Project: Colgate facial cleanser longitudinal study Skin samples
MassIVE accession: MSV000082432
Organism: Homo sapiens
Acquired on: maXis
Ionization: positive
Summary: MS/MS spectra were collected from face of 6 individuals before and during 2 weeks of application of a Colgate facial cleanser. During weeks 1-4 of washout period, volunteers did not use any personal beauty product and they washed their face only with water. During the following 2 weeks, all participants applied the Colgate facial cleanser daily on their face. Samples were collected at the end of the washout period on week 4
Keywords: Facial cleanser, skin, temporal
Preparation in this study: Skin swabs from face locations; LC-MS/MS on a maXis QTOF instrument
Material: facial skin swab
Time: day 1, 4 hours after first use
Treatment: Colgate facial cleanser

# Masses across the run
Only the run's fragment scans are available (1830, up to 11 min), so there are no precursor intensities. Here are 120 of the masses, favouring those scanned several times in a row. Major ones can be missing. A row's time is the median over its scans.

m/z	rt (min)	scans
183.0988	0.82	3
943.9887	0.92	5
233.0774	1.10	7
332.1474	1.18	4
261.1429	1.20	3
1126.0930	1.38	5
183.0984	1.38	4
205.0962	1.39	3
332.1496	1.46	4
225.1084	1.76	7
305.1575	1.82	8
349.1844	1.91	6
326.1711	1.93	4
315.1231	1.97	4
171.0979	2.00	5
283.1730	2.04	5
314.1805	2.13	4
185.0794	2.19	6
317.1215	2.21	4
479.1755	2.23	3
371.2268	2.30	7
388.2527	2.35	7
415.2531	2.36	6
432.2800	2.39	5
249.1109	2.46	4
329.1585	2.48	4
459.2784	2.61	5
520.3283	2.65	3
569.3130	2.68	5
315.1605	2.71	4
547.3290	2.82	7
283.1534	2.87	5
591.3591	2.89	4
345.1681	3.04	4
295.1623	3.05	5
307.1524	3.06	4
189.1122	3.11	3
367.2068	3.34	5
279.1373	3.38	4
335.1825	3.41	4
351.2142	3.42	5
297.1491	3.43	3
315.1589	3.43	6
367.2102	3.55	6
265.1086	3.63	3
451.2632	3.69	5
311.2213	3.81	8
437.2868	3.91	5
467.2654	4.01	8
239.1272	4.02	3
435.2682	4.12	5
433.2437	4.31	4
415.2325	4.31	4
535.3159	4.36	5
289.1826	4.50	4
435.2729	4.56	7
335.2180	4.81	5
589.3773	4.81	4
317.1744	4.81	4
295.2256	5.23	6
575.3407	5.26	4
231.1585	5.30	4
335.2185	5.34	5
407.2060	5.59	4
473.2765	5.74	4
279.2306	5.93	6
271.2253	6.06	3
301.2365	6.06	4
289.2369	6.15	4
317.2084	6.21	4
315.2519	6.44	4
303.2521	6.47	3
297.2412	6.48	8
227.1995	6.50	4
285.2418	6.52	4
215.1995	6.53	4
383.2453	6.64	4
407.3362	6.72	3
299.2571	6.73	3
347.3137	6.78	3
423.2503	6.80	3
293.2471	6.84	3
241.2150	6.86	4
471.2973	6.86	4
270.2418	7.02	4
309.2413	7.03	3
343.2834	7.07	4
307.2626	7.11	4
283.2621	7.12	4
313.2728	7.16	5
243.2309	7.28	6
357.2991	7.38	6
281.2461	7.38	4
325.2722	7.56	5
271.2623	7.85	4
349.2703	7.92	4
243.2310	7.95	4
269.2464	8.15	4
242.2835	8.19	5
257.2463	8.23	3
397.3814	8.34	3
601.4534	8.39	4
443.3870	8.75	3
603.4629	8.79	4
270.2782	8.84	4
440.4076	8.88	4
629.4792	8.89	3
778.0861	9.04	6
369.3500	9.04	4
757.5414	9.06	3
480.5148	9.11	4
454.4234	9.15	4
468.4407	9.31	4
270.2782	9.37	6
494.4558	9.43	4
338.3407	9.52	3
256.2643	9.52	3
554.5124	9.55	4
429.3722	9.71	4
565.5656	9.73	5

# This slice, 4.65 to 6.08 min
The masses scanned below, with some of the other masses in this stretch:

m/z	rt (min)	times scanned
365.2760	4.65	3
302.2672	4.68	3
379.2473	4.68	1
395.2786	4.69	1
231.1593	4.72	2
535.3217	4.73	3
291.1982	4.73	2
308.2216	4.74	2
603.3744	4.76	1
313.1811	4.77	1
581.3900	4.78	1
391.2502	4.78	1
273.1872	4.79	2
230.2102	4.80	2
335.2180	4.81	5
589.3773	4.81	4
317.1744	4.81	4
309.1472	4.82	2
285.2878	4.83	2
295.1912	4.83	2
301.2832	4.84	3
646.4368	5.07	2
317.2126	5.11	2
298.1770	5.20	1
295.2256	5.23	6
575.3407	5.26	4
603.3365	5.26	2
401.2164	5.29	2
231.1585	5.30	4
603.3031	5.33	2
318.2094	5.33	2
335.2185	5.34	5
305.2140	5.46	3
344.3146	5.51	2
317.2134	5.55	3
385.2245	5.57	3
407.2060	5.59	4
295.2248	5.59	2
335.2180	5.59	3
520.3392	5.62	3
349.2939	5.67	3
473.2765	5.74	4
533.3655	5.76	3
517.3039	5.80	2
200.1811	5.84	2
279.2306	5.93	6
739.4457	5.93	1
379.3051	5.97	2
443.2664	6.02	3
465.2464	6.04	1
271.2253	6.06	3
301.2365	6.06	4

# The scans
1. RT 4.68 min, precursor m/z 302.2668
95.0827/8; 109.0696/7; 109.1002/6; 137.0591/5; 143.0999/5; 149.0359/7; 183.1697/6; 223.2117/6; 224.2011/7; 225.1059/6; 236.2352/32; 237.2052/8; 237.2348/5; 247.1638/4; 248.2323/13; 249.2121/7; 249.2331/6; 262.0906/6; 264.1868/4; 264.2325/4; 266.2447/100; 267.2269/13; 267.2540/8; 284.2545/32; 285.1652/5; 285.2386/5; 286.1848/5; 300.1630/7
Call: Ion formula probably C17H36NO3+.

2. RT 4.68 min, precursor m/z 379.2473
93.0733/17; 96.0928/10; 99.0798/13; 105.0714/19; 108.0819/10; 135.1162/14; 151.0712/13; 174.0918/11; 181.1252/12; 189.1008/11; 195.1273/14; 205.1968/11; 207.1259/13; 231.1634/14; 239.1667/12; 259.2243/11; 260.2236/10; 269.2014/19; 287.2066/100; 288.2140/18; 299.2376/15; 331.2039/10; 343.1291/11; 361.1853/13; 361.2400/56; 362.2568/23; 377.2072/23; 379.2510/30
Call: Ion formula probably C22H35O5+. Some main peaks are unassigned, so the spectrum may be mixed.

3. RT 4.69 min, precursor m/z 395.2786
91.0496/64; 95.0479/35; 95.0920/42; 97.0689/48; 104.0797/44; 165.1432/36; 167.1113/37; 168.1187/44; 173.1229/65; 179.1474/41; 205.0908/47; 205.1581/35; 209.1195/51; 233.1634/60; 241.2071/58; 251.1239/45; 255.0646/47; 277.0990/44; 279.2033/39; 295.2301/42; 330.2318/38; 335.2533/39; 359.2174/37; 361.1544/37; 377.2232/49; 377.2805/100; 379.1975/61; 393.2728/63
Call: Ion formula probably C23H39O5+. This scan alone may not settle the call. Some main peaks are unassigned, so the spectrum may be mixed.

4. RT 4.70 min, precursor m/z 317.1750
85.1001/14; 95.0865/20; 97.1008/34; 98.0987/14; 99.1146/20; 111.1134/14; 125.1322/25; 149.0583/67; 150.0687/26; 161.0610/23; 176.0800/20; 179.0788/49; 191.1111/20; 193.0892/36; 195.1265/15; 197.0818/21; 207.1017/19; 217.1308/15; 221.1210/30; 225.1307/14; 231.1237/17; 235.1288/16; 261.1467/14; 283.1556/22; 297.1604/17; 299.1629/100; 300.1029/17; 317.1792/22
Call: Ion formula probably C19H25O4+.

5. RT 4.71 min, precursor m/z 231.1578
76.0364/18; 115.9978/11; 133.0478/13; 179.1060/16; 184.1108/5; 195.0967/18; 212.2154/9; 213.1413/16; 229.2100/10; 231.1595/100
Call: Ion formula probably C12H23O4+. This scan alone may not settle the call.

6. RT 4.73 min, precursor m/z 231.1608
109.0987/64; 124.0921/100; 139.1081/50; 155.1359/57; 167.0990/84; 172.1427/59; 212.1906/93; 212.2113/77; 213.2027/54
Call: The ion is C12H23O4+. This scan alone may not settle the call.

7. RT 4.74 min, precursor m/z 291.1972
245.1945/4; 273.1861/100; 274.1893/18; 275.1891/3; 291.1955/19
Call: Ion formula probably C15H31O3S+. Possibly formed in the source.
Fragment ions: 291.1955: C15H31O3S+ precursor; 273.1861: C15H29O2S+

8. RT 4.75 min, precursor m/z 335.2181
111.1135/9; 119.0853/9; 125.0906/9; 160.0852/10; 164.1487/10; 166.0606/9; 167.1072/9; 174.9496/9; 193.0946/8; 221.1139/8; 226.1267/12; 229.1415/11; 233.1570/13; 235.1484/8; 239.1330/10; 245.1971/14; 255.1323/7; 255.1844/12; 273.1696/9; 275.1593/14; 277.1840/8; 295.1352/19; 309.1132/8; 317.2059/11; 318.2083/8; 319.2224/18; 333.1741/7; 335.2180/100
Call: Ion formula probably C20H31O4+. This scan alone may not settle the call.

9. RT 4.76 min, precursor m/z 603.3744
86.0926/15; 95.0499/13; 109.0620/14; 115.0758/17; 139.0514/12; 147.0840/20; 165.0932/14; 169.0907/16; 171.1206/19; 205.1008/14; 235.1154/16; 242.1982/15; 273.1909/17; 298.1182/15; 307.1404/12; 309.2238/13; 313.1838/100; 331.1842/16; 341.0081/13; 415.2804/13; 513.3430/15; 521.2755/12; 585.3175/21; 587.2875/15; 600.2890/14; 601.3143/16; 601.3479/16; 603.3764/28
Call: Ion formula probably C30H60NaO6S2+. This ion alone may not settle the call.
Fragment ions: 603.3764: C30H60NaO6S2+ precursor; 313.1838: C17H29O3S+; 307.1404: C14H27O3S2+; 171.1206: C10H19S+; 165.0932: C7H17O2S+; 147.0840: C7H15OS+; 115.0758: C6H11O2+; 109.0620: C5H10NaO+; 95.0499: C6H7O+

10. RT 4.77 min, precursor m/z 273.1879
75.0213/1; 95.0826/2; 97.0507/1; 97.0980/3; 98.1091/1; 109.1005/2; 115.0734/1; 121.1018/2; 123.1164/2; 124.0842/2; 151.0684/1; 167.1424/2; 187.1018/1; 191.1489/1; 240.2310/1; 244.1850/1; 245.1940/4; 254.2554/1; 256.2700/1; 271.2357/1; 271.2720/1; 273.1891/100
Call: Losses from the precursor: CO to 245.1940. Fragments with one fitting formula: 123.1164 C9H15+.

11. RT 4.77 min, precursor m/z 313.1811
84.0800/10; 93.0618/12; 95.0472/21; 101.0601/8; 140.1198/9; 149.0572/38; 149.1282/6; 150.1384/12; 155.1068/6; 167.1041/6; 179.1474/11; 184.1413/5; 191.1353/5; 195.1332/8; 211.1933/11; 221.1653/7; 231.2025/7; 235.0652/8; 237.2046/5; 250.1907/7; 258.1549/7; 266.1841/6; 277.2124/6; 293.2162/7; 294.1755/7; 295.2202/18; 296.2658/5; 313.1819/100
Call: Fragments with one fitting formula: 84.0800 C5H10N+. Often a marker: 84.0800 (lysine or pipecolate immonium); isomers are possible.

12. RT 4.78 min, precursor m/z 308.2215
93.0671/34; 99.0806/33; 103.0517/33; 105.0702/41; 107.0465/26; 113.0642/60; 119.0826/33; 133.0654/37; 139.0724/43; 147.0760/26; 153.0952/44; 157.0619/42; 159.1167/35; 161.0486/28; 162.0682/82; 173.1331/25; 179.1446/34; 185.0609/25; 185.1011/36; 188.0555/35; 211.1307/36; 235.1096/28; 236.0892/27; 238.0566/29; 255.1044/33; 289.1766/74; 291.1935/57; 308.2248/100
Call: Losses from the precursor: NH3 to 291.1935. Fragments with one fitting formula: 173.1331 C13H17+, 159.1167 C12H15+, 105.0702 C8H9+.

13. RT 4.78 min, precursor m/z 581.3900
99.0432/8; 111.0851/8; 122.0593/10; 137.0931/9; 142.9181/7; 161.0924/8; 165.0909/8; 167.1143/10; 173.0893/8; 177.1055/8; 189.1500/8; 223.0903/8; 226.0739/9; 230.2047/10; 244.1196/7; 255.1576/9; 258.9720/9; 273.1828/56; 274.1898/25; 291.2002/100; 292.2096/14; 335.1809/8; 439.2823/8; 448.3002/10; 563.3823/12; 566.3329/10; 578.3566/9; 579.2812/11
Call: Ion formula probably C30H61O6S2+. This scan alone may not settle the call.
Fragment ions: 563.3823: C30H59O5S2+; 291.2002: C15H31O3S+; 273.1828: C18H25O2+; 255.1576: C14H23O4+; 165.0909: C10H13O2+; 99.0432: C5H7O2+

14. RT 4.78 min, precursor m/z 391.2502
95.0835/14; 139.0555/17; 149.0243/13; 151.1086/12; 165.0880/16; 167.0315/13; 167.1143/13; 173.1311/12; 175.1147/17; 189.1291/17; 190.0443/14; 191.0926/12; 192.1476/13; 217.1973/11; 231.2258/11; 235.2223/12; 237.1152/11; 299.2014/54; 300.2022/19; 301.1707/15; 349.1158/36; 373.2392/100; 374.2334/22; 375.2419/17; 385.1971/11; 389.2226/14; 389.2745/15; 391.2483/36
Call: Ion formula probably C20H39O5S+. The call may need more than this one scan.

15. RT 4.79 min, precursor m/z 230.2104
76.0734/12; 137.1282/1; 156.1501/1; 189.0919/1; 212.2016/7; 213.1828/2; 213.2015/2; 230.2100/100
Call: C13H28NO2+; most likely C13H27NO2 as [M+H]+. No structure assigned.

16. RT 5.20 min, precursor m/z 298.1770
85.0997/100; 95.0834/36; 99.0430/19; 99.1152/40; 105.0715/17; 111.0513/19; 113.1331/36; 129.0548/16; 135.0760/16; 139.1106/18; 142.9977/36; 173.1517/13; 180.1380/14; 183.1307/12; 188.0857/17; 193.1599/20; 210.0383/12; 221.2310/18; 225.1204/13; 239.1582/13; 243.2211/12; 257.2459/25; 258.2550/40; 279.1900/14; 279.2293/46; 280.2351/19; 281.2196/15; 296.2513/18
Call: Fragments with one fitting formula: 113.1331 C8H17+, 85.0997 C6H13+.

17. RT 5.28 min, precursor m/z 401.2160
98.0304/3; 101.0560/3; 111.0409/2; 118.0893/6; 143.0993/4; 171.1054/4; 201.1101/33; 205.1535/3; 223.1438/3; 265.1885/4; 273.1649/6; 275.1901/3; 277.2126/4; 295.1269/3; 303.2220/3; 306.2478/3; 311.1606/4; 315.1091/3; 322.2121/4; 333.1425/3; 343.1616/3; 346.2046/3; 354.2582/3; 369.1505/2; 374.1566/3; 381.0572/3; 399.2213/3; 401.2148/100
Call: Ion formula probably C20H33O8+. This scan alone may not settle the call.

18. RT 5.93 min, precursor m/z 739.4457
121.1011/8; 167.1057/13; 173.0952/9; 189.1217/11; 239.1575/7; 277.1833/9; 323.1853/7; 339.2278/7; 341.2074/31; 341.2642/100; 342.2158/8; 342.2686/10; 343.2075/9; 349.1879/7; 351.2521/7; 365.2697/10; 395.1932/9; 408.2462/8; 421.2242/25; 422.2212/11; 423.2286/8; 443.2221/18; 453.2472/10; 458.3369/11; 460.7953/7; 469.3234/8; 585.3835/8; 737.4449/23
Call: Fragments with one fitting formula: 121.1011 C9H13+.

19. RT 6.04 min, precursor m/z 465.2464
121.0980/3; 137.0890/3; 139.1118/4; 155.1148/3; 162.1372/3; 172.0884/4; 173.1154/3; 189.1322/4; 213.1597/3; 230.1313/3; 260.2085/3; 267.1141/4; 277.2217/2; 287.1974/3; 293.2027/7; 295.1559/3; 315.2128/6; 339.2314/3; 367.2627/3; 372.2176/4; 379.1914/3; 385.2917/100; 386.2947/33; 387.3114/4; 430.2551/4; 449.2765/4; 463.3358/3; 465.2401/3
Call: [M+Na]+ of C20H42O8S; a weak lead is CCCCCCCCCCCCOCCOCCOCCOCCOS(=O)(=O)O or something close to it. This scan alone may not settle the call.
Fragment ions: 385.2917: C20H42NaO5+; 139.1118: C9H15O+

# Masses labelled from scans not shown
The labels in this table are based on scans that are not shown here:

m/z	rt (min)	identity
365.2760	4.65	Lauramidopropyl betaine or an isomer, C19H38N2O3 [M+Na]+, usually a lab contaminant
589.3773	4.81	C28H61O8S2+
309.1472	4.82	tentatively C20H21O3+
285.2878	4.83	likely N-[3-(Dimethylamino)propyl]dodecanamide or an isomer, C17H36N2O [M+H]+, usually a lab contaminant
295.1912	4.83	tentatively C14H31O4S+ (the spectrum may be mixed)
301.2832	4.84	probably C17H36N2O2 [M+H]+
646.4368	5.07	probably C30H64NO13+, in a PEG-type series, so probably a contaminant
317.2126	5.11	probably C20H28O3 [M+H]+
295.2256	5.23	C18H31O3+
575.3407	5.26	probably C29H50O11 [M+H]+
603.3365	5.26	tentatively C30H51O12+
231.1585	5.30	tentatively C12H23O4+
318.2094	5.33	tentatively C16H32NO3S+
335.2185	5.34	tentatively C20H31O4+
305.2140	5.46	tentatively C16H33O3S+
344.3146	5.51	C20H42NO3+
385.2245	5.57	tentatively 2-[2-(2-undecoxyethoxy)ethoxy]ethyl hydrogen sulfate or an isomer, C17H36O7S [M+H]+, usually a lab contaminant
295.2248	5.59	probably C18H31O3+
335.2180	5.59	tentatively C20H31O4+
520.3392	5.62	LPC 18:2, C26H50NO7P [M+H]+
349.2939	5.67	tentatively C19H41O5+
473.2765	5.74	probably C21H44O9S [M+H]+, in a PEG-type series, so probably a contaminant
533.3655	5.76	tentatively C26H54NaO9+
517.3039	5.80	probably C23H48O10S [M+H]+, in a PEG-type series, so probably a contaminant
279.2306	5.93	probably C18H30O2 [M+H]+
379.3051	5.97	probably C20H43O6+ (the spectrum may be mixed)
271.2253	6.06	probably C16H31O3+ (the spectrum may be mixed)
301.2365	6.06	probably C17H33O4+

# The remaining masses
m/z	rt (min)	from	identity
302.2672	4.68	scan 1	tentatively C17H36NO3+
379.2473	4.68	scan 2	tentatively C22H35O5+ (the spectrum may be mixed)
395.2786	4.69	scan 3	tentatively C23H39O5+ (the spectrum may be mixed)
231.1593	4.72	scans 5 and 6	tentatively C12H23O4+
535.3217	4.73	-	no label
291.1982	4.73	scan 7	tentatively C15H31O3S+
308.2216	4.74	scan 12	no label
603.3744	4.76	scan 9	tentatively C30H60NaO6S2+
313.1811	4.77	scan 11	no label
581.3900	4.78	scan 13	tentatively C30H61O6S2+
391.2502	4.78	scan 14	tentatively C20H39O5S+
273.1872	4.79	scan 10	no label
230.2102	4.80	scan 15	probably C13H27NO2 [M+H]+
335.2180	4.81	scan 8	tentatively C20H31O4+
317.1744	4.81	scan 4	tentatively C19H25O4+
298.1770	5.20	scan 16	no label
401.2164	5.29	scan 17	tentatively C20H33O8+
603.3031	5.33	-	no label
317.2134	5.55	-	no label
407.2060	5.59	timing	probably [M+Na]+ of the molecule that gives 385.2245 (C17H36O7S), usually a lab contaminant
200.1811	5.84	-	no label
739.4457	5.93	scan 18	no label
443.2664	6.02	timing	probably [M+H]+ of the molecule that gives 465.2464 (tentatively CCCCCCCCCCCCOCCOCCOCCOCCOS(=O)(=O)O or an isomer), usually a lab contaminant
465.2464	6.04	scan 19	tentatively CCCCCCCCCCCCOCCOCCOCCOCCOS(=O)(=O)O or an isomer, C20H42O8S [M+Na]+, usually a lab contaminant

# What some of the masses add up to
- At 5.57 min, 2 masses probably come from one molecule, tentatively 2-[2-(2-undecoxyethoxy)ethoxy]ethyl hydrogen sulfate or an isomer (C17H36O7S), usually a lab contaminant: 385.2245 [M+H]+ and 407.2060 [M+Na]+.
- At 6.04 min, 2 masses probably come from one molecule, tentatively CCCCCCCCCCCCOCCOCCOCCOCCOS(=O)(=O)O or an isomer (C20H42O8S), usually a lab contaminant: 465.2464 [M+Na]+ and 443.2664 [M+H]+.